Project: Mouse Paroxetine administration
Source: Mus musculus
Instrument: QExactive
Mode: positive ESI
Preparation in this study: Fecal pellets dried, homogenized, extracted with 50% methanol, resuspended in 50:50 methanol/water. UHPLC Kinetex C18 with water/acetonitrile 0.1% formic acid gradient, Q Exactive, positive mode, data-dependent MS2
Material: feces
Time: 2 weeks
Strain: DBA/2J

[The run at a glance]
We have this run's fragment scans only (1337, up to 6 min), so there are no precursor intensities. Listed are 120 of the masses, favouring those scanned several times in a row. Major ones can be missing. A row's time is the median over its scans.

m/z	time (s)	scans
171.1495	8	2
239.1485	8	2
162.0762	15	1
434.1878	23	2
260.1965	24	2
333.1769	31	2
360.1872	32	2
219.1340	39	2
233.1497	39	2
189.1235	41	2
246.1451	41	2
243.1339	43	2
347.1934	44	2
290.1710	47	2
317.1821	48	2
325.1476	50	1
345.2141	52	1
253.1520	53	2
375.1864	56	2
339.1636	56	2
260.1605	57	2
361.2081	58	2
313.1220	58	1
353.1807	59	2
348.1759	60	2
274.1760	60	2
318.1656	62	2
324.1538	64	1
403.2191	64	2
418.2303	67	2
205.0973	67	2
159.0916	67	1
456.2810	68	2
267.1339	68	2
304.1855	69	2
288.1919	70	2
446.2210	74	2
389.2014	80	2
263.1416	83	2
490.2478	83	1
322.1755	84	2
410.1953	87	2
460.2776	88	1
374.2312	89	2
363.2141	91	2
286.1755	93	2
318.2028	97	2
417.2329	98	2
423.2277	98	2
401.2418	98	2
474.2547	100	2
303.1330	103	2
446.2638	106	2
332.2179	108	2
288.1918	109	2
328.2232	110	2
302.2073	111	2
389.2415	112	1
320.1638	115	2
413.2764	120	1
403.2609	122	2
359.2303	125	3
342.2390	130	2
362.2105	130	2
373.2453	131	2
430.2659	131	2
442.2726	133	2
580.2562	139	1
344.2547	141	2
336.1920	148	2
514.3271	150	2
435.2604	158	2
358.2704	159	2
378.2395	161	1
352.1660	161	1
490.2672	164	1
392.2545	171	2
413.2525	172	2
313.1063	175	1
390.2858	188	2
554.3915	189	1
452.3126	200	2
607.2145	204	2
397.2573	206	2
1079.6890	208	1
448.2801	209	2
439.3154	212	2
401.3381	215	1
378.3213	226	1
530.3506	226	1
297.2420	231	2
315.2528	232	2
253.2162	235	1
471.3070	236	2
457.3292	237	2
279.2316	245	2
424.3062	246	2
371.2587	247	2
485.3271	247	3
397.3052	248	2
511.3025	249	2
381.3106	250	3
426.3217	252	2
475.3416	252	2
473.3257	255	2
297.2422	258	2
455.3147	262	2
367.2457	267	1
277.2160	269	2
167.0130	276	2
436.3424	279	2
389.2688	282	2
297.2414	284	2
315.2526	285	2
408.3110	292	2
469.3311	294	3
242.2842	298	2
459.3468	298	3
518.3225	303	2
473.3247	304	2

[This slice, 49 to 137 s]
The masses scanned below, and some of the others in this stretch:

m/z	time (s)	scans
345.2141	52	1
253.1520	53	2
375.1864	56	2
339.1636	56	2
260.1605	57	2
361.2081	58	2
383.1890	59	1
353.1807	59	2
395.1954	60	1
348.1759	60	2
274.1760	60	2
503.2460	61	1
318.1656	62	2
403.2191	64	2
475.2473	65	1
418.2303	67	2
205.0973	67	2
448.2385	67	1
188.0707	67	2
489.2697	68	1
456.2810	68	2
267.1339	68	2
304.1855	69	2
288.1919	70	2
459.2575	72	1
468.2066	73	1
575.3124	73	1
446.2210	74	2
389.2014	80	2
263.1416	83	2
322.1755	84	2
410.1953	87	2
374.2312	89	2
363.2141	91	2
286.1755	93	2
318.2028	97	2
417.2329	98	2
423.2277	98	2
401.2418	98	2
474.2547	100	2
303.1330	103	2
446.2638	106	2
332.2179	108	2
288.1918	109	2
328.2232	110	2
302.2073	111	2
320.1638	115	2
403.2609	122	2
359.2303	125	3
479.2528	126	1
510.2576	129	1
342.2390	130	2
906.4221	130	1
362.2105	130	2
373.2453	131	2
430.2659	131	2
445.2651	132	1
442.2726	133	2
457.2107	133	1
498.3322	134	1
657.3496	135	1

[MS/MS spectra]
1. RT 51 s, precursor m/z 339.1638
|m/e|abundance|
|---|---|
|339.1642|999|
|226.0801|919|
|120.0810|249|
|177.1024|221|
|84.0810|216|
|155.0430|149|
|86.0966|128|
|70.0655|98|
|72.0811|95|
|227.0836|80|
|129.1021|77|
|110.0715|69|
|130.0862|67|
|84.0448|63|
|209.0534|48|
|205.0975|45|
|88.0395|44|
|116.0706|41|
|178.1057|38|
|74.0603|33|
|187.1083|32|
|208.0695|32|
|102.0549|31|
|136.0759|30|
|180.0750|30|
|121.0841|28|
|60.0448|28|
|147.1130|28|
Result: Ion C13H24N4NaO5+, likely [M+Na]+ of C13H24N4O5; structure open. (p = 0.74).
Assigned peaks: 339.1642 precursor; 226.0801 C7H13N3NaO4+; 209.0534 C7H10N2NaO4+; 205.0975 C11H13N2O2+; 177.1024 C10H13N2O+; 155.0430 C4H8N2NaO3+; 130.0862 C6H12NO2+; 116.0706 C5H10NO2+; 110.0715 C5H8N3+; 88.0395 C3H6NO2+; 86.0966 C5H12N+; 84.0810 C5H10N+; 84.0448 C4H6NO+; 72.0811 C4H10N+; 70.0655 C4H8N+

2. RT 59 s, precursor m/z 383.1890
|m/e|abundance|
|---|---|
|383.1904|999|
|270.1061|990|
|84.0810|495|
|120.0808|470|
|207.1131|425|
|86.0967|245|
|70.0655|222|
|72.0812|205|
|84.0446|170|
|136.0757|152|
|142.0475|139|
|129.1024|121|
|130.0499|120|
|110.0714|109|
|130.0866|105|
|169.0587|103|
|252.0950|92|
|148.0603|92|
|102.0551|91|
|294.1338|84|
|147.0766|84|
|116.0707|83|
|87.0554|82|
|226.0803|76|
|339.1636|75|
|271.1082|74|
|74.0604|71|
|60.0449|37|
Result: Ion C15H28N4NaO6+, likely [M+Na]+ of C15H28N4O6; structure open. (p = 0.84).
Assigned peaks: 383.1904 precursor; 339.1636 C13H24N4NaO5+ (loss of C2H4O); 270.1061 C9H17N3NaO5+; 252.0950 C9H15N3NaO4+; 226.0803 C7H13N3NaO4+; 207.1131 C11H15N2O2+; 169.0587 C5H10N2NaO3+; 148.0603 C5H10NO4+; 147.0766 C5H11N2O3+; 142.0475 C4H9NNaO3+; 136.0757 C8H10NO+; 130.0866 C6H12NO2+; 130.0499 C5H8NO3+; 116.0707 C5H10NO2+; 110.0714 C5H8N3+; 102.0551 C4H8NO2+; 87.0554 C3H7N2O+; 86.0967 C5H12N+; 84.0810 C5H10N+; 84.0446 C4H6NO+; 74.0604 C3H8NO+; 72.0812 C4H10N+; 70.0655 C4H8N+

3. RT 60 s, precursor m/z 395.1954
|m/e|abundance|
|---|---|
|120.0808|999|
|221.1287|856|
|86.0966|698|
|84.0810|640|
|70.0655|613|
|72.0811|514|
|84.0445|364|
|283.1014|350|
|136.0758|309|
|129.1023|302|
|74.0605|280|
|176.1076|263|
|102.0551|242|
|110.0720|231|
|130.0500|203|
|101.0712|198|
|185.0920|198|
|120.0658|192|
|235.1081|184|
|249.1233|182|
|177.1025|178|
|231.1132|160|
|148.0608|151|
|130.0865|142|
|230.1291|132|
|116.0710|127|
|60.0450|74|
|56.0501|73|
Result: Fragments with one fitting formula: 130.0500 C5H8NO3+, 116.0710 C5H10NO2+, 102.0551 C4H8NO2+, 101.0712 C4H9N2O+, 86.0966 C5H12N+, 84.0810 C5H10N+, 84.0445 C4H6NO+, 74.0605 C3H8NO+, 72.0811 C4H10N+, 70.0655 C4H8N+, 60.0450 C2H6NO+, 56.0501 C3H6N+. Ranked ion formulas (unconfirmed): C23H27N2O4+ 0.14. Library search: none.

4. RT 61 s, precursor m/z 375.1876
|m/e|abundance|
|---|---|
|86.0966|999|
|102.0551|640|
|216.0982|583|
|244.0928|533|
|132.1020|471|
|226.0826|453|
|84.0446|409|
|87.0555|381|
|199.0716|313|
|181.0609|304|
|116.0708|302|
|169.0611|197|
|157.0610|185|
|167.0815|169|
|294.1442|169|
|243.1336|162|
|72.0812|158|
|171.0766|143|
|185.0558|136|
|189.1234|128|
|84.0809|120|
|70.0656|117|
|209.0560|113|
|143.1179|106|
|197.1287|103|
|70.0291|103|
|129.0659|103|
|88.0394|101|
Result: Tentatively Asn-Glu-Ile, CCC(C)C(NC(=O)C(CCC(=O)O)NC(=O)C(N)CC(N)=O)C(=O)O or a related isomer (C15H26N4O7, [M+H]+). (p = 0.52).
Ranked candidates for C15H26N4O7 [M+H]+: Asn-Glu-Ile, CCC(C)C(NC(=O)C(CCC(=O)O)NC(=O)C(N)CC(N)=O)C(=O)O 0.34; Asn-Glu-Leu, CC(C)CC(NC(=O)C(CCC(=O)O)NC(=O)C(N)CC(N)=O)C(=O)O 0.03; something else 0.63
Assigned peaks: 294.1442 C14H20N3O4+; 244.0928 C9H14N3O5+; 243.1336 C11H19N2O4+; 226.0826 C9H12N3O4+; 216.0982 C8H14N3O4+; 199.0716 C8H11N2O4+; 197.1287 C10H17N2O2+; 189.1234 C8H17N2O3+; 185.0558 C7H9N2O4+; 181.0609 C8H9N2O3+; 171.0766 C7H11N2O3+; 169.0611 C7H9N2O3+; 167.0815 C8H11N2O2+; 157.0610 C6H9N2O3+; 143.1179 C7H15N2O+; 132.1020 C6H14NO2+; 129.0659 C5H9N2O2+; 116.0708 C5H10NO2+; 102.0551 C4H8NO2+; 88.0394 C3H6NO2+; 87.0555 C3H7N2O+; 86.0966 C5H12N+; 84.0809 C5H10N+; 84.0446 C4H6NO+; 72.0812 C4H10N+; 70.0656 C4H8N+; 70.0291 C3H4NO+

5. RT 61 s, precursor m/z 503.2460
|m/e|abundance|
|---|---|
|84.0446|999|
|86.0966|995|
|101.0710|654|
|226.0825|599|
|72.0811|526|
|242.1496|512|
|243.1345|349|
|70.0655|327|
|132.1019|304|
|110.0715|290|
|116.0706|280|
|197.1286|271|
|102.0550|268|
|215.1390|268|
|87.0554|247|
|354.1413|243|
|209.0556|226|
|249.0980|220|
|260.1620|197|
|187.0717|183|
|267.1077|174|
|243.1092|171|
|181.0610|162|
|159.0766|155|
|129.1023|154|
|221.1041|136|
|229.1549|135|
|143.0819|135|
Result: Fragments with one fitting formula: 159.0766 C6H11N2O3+, 116.0706 C5H10NO2+, 102.0550 C4H8NO2+, 101.0710 C4H9N2O+, 87.0554 C3H7N2O+, 86.0966 C5H12N+, 84.0446 C4H6NO+, 72.0811 C4H10N+, 70.0655 C4H8N+. No formula scored well. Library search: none.

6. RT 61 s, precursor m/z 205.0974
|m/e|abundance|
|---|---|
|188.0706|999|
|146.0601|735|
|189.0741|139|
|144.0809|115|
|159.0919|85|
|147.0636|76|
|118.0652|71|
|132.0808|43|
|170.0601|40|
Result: Neutral formula C11H12N2O2 ([M+H]+); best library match Tryptophan, SMILES NC(Cc1c[nH]c2ccccc12)C(=O)O. Alternative with the same formula: O=C(O)CNCc1c[nH]c2ccccc12.
Assigned peaks: 188.0706 C11H10NO2+ (loss of NH3); 170.0601 C11H8NO+ (loss of H2O + NH3); 159.0919 C10H11N2+ (loss of CH2O2); 146.0601 C9H8NO+ (loss of C2H5NO); 144.0809 C10H10N+ (loss of CH3NO2); 132.0808 C9H10N+ (loss of C2H3NO2); 118.0652 C8H8N+ (loss of C3H5NO2)

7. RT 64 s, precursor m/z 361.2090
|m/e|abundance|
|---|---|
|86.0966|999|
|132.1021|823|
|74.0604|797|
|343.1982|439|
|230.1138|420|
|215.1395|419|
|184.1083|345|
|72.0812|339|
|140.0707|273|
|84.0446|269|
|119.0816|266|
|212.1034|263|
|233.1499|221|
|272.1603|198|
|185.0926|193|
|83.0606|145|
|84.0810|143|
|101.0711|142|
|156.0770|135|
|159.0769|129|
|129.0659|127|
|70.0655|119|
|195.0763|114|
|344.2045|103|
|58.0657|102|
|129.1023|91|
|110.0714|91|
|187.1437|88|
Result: Comes out with scan 2, and the two masses fit one molecule, C15H28N4O6, as [M+Na]+ there and [M+H]+ here. Tentatively Gln-Thr-Leu, CC(C)CC(NC(=O)C(NC(=O)C(N)CCC(N)=O)C(C)O)C(=O)O or a related isomer (C15H28N4O6, [M+H]+). (p = 0.51).
Ranked candidates for C15H28N4O6 [M+H]+: Gln-Thr-Leu, CC(C)CC(NC(=O)C(NC(=O)C(N)CCC(N)=O)C(C)O)C(=O)O 0.30; Gln-Thr-Ile, CCC(C)C(NC(=O)C(NC(=O)C(N)CCC(N)=O)C(C)O)C(=O)O 0.11; something else 0.59
Assigned peaks: 343.1982 C15H27N4O5+ (loss of H2O); 272.1603 C12H22N3O4+ (loss of C3H7NO2); 233.1499 C10H21N2O4+; 230.1138 C9H16N3O4+; 215.1395 C10H19N2O3+; 212.1034 C9H14N3O3+; 195.0763 C9H11N2O3+; 187.1437 C9H19N2O2+; 185.0926 C8H13N2O3+; 184.1083 C8H14N3O2+; 159.0769 C6H11N2O3+; 156.0770 C6H10N3O2+; 140.0707 C7H10NO2+; 132.1021 C6H14NO2+; 129.0659 C5H9N2O2+; 119.0816 C4H11N2O2+; 110.0714 C5H8N3+; 101.0711 C4H9N2O+; 86.0966 C5H12N+; 84.0810 C5H10N+; 84.0446 C4H6NO+; 83.0606 C4H7N2+; 74.0604 C3H8NO+; 72.0812 C4H10N+; 70.0655 C4H8N+; 58.0657 C3H8N+

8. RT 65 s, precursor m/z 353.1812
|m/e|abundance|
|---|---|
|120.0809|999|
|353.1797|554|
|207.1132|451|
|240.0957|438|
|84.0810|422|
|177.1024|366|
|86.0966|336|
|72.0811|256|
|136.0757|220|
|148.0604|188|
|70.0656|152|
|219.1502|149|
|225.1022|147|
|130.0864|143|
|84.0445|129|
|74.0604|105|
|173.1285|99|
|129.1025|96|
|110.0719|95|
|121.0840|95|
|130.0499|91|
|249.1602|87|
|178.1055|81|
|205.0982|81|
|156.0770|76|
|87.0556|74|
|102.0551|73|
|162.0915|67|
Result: Fragments with one fitting formula: 130.0499 C5H8NO3+, 102.0551 C4H8NO2+, 87.0556 C3H7N2O+, 86.0966 C5H12N+, 84.0810 C5H10N+, 84.0445 C4H6NO+, 74.0604 C3H8NO+, 72.0811 C4H10N+, 70.0656 C4H8N+. No formula scored well. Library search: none.

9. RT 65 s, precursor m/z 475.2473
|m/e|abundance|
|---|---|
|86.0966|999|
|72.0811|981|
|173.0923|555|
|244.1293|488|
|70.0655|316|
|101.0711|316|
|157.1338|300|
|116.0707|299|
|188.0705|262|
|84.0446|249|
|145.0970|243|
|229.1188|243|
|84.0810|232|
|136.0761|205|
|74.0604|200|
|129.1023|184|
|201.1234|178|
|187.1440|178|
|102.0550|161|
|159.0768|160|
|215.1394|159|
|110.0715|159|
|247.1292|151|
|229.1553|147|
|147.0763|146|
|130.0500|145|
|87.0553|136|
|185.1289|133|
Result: Fragments with one fitting formula: 147.0763 C5H11N2O3+, 145.0970 C6H13N2O2+, 136.0761 C8H10NO+, 130.0500 C5H8NO3+, 116.0707 C5H10NO2+, 102.0550 C4H8NO2+, 101.0711 C4H9N2O+, 87.0553 C3H7N2O+, 86.0966 C5H12N+, 84.0810 C5H10N+, 84.0446 C4H6NO+, 74.0604 C3H8NO+, 72.0811 C4H10N+, 70.0655 C4H8N+. Ranked ion formulas (unconfirmed): C22H39N2O7S+ 0.14. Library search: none.

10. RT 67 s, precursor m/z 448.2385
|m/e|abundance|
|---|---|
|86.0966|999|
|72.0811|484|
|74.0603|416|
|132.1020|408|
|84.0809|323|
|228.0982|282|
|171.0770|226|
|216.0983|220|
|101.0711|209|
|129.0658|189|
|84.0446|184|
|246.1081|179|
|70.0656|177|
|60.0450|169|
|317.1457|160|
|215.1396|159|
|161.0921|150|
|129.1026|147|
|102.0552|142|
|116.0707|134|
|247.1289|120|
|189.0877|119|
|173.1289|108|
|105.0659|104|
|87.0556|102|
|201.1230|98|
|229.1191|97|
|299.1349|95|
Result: Fragments with one fitting formula: 161.0921 C6H13N2O3+, 129.0658 C5H9N2O2+, 116.0707 C5H10NO2+, 102.0552 C4H8NO2+, 101.0711 C4H9N2O+, 87.0556 C3H7N2O+, 86.0966 C5H12N+, 84.0809 C5H10N+, 84.0446 C4H6NO+, 74.0603 C3H8NO+, 72.0811 C4H10N+, 70.0656 C4H8N+, 60.0450 C2H6NO+. No formula scored well. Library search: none.

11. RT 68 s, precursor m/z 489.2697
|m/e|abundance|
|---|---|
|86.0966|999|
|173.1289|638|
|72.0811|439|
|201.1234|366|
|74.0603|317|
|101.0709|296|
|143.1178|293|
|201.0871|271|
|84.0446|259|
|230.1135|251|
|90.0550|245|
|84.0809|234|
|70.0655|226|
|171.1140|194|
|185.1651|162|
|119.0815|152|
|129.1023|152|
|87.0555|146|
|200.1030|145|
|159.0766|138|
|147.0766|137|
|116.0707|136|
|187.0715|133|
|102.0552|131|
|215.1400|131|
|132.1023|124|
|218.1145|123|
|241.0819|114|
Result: Ion formula probably C20H37N6O8+. A better scan would help confirm this. (p = 0.68).
Assigned peaks: 230.1135 C9H16N3O4+; 218.1145 C8H16N3O4+; 215.1400 C10H19N2O3+; 201.1234 C9H17N2O3+; 201.0871 C8H13N2O4+; 200.1030 C8H14N3O3+; 187.0715 C7H11N2O4+; 185.1651 C10H21N2O+; 173.1289 C8H17N2O2+; 171.1140 C8H15N2O2+; 159.0766 C6H11N2O3+; 147.0766 C5H11N2O3+; 143.1178 C7H15N2O+; 132.1023 C6H14NO2+; 119.0815 C4H11N2O2+; 116.0707 C5H10NO2+; 102.0552 C4H8NO2+; 101.0709 C4H9N2O+; 90.0550 C3H8NO2+; 87.0555 C3H7N2O+; 86.0966 C5H12N+; 84.0809 C5H10N+; 84.0446 C4H6NO+; 74.0603 C3H8NO+; 72.0811 C4H10N+; 70.0655 C4H8N+

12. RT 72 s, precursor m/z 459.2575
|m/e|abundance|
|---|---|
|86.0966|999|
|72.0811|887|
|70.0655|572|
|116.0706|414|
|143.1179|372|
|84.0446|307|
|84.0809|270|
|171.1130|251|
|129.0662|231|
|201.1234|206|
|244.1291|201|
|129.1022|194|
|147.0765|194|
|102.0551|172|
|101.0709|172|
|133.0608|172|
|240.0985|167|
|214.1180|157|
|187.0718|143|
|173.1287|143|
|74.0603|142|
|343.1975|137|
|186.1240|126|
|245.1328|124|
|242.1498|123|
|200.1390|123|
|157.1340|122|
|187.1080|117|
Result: Fragments with one fitting formula: 157.1340 C8H17N2O+, 147.0765 C5H11N2O3+, 116.0706 C5H10NO2+, 102.0551 C4H8NO2+, 101.0709 C4H9N2O+, 86.0966 C5H12N+, 84.0809 C5H10N+, 84.0446 C4H6NO+, 74.0603 C3H8NO+, 72.0811 C4H10N+, 70.0655 C4H8N+. No formula scored well. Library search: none.

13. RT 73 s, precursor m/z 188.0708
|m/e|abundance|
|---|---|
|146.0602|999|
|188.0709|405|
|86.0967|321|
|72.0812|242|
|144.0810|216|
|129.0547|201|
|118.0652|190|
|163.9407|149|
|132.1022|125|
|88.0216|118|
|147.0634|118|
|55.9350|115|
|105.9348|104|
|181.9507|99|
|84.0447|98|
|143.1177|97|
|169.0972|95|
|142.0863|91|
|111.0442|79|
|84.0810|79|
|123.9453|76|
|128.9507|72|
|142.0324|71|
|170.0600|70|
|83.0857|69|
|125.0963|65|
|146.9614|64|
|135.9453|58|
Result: Elutes with scan 6, and the two masses fit one molecule, C11H12N2O2, as [M+H]+ there and [M+H-NH3]+ here. So this ion is probably C11H10NO2+.

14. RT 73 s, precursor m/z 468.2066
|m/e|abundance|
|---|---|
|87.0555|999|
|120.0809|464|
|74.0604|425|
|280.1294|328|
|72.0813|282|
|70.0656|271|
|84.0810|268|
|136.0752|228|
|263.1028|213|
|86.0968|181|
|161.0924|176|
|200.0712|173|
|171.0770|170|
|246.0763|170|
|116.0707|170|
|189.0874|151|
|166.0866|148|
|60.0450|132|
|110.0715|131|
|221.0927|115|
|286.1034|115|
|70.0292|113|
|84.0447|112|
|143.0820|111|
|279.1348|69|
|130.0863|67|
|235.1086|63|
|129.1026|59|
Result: Ion formula probably C20H30N5O8+. (p = 0.52).
Assigned peaks: 286.1034 C11H16N3O6+; 280.1294 C13H18N3O4+; 279.1348 C14H19N2O4+; 263.1028 C13H15N2O4+; 235.1086 C12H15N2O3+; 221.0927 C11H13N2O3+; 200.0712 C12H10NO2+; 189.0874 C7H13N2O4+; 171.0770 C7H11N2O3+; 166.0866 C9H12NO2+; 161.0924 C6H13N2O3+; 143.0820 C6H11N2O2+; 136.0752 C8H10NO+; 130.0863 C6H12NO2+; 116.0707 C5H10NO2+; 110.0715 C5H8N3+; 87.0555 C3H7N2O+; 86.0968 C5H12N+; 84.0810 C5H10N+; 84.0447 C4H6NO+; 74.0604 C3H8NO+; 72.0813 C4H10N+; 70.0656 C4H8N+; 70.0292 C3H4NO+; 60.0450 C2H6NO+

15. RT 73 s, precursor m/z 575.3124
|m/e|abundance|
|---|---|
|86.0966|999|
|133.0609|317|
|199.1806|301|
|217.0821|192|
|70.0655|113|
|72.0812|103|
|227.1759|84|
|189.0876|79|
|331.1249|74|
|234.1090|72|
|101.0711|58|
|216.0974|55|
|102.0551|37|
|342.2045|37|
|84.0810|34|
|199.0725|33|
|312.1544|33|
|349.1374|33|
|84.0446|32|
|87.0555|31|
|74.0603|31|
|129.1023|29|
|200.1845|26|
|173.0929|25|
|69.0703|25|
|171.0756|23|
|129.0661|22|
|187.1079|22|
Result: Fragments with one fitting formula: 101.0711 C4H9N2O+, 86.0966 C5H12N+, 72.0812 C4H10N+, 70.0655 C4H8N+. No formula scored well. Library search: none.

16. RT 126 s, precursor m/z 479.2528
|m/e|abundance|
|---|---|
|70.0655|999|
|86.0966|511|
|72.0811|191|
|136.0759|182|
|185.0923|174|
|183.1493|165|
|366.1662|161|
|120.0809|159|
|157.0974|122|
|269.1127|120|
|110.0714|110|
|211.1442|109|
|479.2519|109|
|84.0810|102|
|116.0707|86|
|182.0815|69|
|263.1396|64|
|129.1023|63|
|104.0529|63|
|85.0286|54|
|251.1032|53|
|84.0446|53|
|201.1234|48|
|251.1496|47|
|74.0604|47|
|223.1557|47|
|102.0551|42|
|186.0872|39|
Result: Fragments with one fitting formula: 116.0707 C5H10NO2+, 86.0966 C5H12N+, 85.0286 C4H5O2+, 84.0810 C5H10N+, 84.0446 C4H6NO+, 72.0811 C4H10N+, 70.0655 C4H8N+. No formula scored well. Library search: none.

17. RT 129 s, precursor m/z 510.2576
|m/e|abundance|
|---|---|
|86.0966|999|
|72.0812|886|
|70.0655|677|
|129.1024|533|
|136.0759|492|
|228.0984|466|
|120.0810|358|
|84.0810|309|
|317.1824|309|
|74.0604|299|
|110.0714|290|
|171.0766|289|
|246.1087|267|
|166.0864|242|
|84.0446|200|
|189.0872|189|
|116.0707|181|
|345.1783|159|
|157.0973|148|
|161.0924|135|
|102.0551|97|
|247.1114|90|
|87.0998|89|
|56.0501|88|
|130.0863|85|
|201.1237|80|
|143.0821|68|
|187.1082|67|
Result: Fragments with one fitting formula: 116.0707 C5H10NO2+, 102.0551 C4H8NO2+, 86.0966 C5H12N+, 84.0810 C5H10N+, 84.0446 C4H6NO+, 74.0604 C3H8NO+, 72.0812 C4H10N+, 70.0655 C4H8N+, 56.0501 C3H6N+. No formula scored well. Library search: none.

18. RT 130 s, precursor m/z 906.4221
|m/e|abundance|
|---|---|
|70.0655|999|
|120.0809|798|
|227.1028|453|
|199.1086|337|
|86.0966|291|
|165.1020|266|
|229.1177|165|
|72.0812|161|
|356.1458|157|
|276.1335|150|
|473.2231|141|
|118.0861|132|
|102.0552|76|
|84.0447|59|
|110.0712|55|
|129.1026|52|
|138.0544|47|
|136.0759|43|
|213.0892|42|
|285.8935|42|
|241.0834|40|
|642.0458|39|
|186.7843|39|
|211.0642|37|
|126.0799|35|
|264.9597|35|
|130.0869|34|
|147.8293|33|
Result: Fragments with one fitting formula: 118.0861 C5H12NO2+, 102.0552 C4H8NO2+, 86.0966 C5H12N+, 84.0447 C4H6NO+, 72.0812 C4H10N+, 70.0655 C4H8N+. No formula scored well. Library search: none.

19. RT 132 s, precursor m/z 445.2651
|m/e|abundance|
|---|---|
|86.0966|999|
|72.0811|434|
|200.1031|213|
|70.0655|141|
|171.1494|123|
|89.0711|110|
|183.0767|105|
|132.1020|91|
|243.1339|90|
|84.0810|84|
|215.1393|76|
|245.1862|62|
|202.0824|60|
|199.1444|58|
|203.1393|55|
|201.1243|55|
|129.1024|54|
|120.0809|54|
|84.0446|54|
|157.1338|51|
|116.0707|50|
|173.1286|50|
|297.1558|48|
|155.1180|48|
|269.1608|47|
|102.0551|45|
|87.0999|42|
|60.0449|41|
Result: Ion C20H37N4O7+, likely [M+H]+ of C20H36N4O7; structure open. (p = 0.90).
Ranked candidates for C20H36N4O7 [M+H]+: CCC(C)C(NC(=O)C(C)NC(=O)C(CCC(=O)O)NC(=O)C(N)CC(C)C)C(=O)O (in silico) 0.10; something else 0.90
Assigned peaks: 297.1558 C13H21N4O4+; 245.1862 C12H25N2O3+; 243.1339 C11H19N2O4+; 215.1393 C10H19N2O3+; 203.1393 C9H19N2O3+; 202.0824 C7H12N3O4+; 201.1243 C9H17N2O3+; 200.1031 C8H14N3O3+; 199.1444 C10H19N2O2+; 183.0767 C8H11N2O3+; 173.1286 C8H17N2O2+; 171.1494 C9H19N2O+; 157.1338 C8H17N2O+; 155.1180 C8H15N2O+; 132.1020 C6H14NO2+; 116.0707 C5H10NO2+; 102.0551 C4H8NO2+; 89.0711 C3H9N2O+; 86.0966 C5H12N+; 84.0810 C5H10N+; 84.0446 C4H6NO+; 72.0811 C4H10N+; 70.0655 C4H8N+; 60.0449 C2H6NO+

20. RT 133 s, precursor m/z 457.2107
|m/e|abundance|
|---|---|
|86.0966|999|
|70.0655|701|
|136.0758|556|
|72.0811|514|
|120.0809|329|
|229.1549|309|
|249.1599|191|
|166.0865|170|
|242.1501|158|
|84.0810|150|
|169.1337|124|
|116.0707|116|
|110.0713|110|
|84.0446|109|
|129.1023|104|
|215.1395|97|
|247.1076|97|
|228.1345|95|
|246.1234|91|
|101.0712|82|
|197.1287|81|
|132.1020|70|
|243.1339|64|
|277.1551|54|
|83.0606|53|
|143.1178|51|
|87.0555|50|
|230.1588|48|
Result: Fragments with one fitting formula: 116.0707 C5H10NO2+, 101.0712 C4H9N2O+, 87.0555 C3H7N2O+, 86.0966 C5H12N+, 84.0810 C5H10N+, 84.0446 C4H6NO+, 83.0606 C4H7N2+, 72.0811 C4H10N+, 70.0655 C4H8N+. No formula scored well. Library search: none.

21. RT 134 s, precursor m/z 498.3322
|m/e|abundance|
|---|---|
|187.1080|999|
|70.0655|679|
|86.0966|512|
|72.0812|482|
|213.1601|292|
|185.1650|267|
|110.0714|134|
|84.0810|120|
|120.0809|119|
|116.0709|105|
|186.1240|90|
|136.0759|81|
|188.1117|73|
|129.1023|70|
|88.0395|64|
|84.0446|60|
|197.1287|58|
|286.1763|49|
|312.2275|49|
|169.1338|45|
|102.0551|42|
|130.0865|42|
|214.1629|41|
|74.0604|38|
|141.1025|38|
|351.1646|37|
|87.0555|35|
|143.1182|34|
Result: Ion C24H44N5O6+, likely [M+H]+ of C24H43N5O6; structure open. A better scan would help confirm this. (p = 0.77).
Assigned peaks: 312.2275 C16H30N3O3+; 286.1763 C13H24N3O4+; 213.1601 C11H21N2O2+; 197.1287 C10H17N2O2+; 187.1080 C8H15N2O3+; 186.1240 C8H16N3O2+; 185.1650 C10H21N2O+; 169.1338 C9H17N2O+; 136.0759 C8H10NO+; 130.0865 C6H12NO2+; 116.0709 C5H10NO2+; 110.0714 C5H8N3+; 102.0551 C4H8NO2+; 88.0395 C3H6NO2+; 86.0966 C5H12N+; 84.0810 C5H10N+; 84.0446 C4H6NO+; 72.0812 C4H10N+; 70.0655 C4H8N+

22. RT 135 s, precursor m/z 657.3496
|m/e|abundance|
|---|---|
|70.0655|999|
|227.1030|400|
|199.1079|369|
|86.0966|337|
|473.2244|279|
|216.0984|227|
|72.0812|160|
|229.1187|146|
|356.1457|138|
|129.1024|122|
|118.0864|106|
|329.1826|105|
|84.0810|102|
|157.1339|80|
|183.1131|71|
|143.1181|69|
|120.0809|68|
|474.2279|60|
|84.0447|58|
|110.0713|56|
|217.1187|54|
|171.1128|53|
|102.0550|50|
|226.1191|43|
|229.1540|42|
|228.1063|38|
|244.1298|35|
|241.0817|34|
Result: Ion formula probably C29H49N6O11+. (p = 0.62).
Assigned peaks: 473.2244 C20H33N4O9+; 229.1540 C11H21N2O3+; 226.1191 C10H16N3O3+; 216.0984 C8H14N3O4+; 199.1079 C9H15N2O3+; 183.1131 C9H15N2O2+; 171.1128 C8H15N2O2+; 157.1339 C8H17N2O+; 143.1181 C7H15N2O+; 118.0864 C5H12NO2+; 110.0713 C5H8N3+; 102.0550 C4H8NO2+; 86.0966 C5H12N+; 84.0810 C5H10N+; 84.0447 C4H6NO+; 72.0812 C4H10N+; 70.0655 C4H8N+

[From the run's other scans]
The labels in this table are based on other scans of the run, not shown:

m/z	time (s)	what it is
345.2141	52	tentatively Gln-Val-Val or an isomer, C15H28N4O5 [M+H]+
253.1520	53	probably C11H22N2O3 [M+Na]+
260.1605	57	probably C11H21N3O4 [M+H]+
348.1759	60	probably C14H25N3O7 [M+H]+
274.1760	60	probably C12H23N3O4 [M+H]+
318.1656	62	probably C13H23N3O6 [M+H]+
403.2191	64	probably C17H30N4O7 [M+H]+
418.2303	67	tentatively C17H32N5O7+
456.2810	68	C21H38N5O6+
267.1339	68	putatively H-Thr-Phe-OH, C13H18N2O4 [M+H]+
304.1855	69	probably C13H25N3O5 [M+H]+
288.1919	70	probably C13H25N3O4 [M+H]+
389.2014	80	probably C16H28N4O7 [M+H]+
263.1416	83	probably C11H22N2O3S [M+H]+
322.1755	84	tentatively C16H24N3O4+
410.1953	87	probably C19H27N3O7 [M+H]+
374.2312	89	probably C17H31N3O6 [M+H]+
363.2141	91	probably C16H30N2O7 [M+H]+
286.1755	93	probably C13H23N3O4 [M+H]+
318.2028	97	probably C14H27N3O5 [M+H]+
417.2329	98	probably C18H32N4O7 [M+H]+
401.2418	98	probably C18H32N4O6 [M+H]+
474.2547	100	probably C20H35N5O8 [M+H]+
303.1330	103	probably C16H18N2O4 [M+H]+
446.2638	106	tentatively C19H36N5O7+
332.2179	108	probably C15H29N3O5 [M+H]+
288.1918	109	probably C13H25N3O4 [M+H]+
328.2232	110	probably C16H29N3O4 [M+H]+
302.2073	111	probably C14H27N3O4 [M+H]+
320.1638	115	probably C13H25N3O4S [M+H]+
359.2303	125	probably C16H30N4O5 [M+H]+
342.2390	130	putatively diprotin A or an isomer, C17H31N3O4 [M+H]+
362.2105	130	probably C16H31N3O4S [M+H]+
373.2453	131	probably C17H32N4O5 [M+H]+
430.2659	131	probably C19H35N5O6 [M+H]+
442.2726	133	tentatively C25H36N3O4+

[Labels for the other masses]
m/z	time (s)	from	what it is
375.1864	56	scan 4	tentatively Asn-Glu-Ile or an isomer, C15H26N4O7 [M+H]+
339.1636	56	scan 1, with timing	probably C13H24N4O5 [M+Na]+, though it may just be [M+H-2H2O]+ of the molecule that gives 375.1864 (tentatively Asn-Glu-Ile or an isomer)
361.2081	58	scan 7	tentatively Gln-Thr-Leu or an isomer, C15H28N4O6 [M+H]+
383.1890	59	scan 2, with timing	probably [M+Na]+ of the molecule that gives 361.2081 (tentatively Gln-Thr-Leu or an isomer)
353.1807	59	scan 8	unknown
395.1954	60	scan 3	unknown
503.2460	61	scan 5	unknown
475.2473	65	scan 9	unknown
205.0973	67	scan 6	putatively Tryptophan or an isomer, C11H12N2O2 [M+H]+
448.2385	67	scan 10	unknown
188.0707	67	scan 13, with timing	probably [M+H-NH3]+ of the molecule that gives 205.0973 (putatively Tryptophan or an isomer)
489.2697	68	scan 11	tentatively C20H37N6O8+
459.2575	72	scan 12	unknown
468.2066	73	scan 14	tentatively C20H30N5O8+
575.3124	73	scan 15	unknown
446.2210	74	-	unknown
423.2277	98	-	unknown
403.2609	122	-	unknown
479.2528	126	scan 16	unknown
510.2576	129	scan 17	unknown
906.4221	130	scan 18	unknown
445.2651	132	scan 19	probably C20H36N4O7 [M+H]+
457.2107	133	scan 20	unknown
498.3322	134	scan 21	probably C24H43N5O6 [M+H]+
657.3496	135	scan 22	tentatively C29H49N6O11+

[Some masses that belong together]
- At 58 s, 2 masses probably come from one molecule, tentatively Gln-Thr-Leu or an isomer (C15H28N4O6): 361.2081 [M+H]+ and 383.1890 [M+Na]+.
- At 67 s, 2 masses probably come from one molecule, putatively Tryptophan or an isomer (C11H12N2O2): 205.0973 [M+H]+ and 188.0707 [M+H-NH3]+.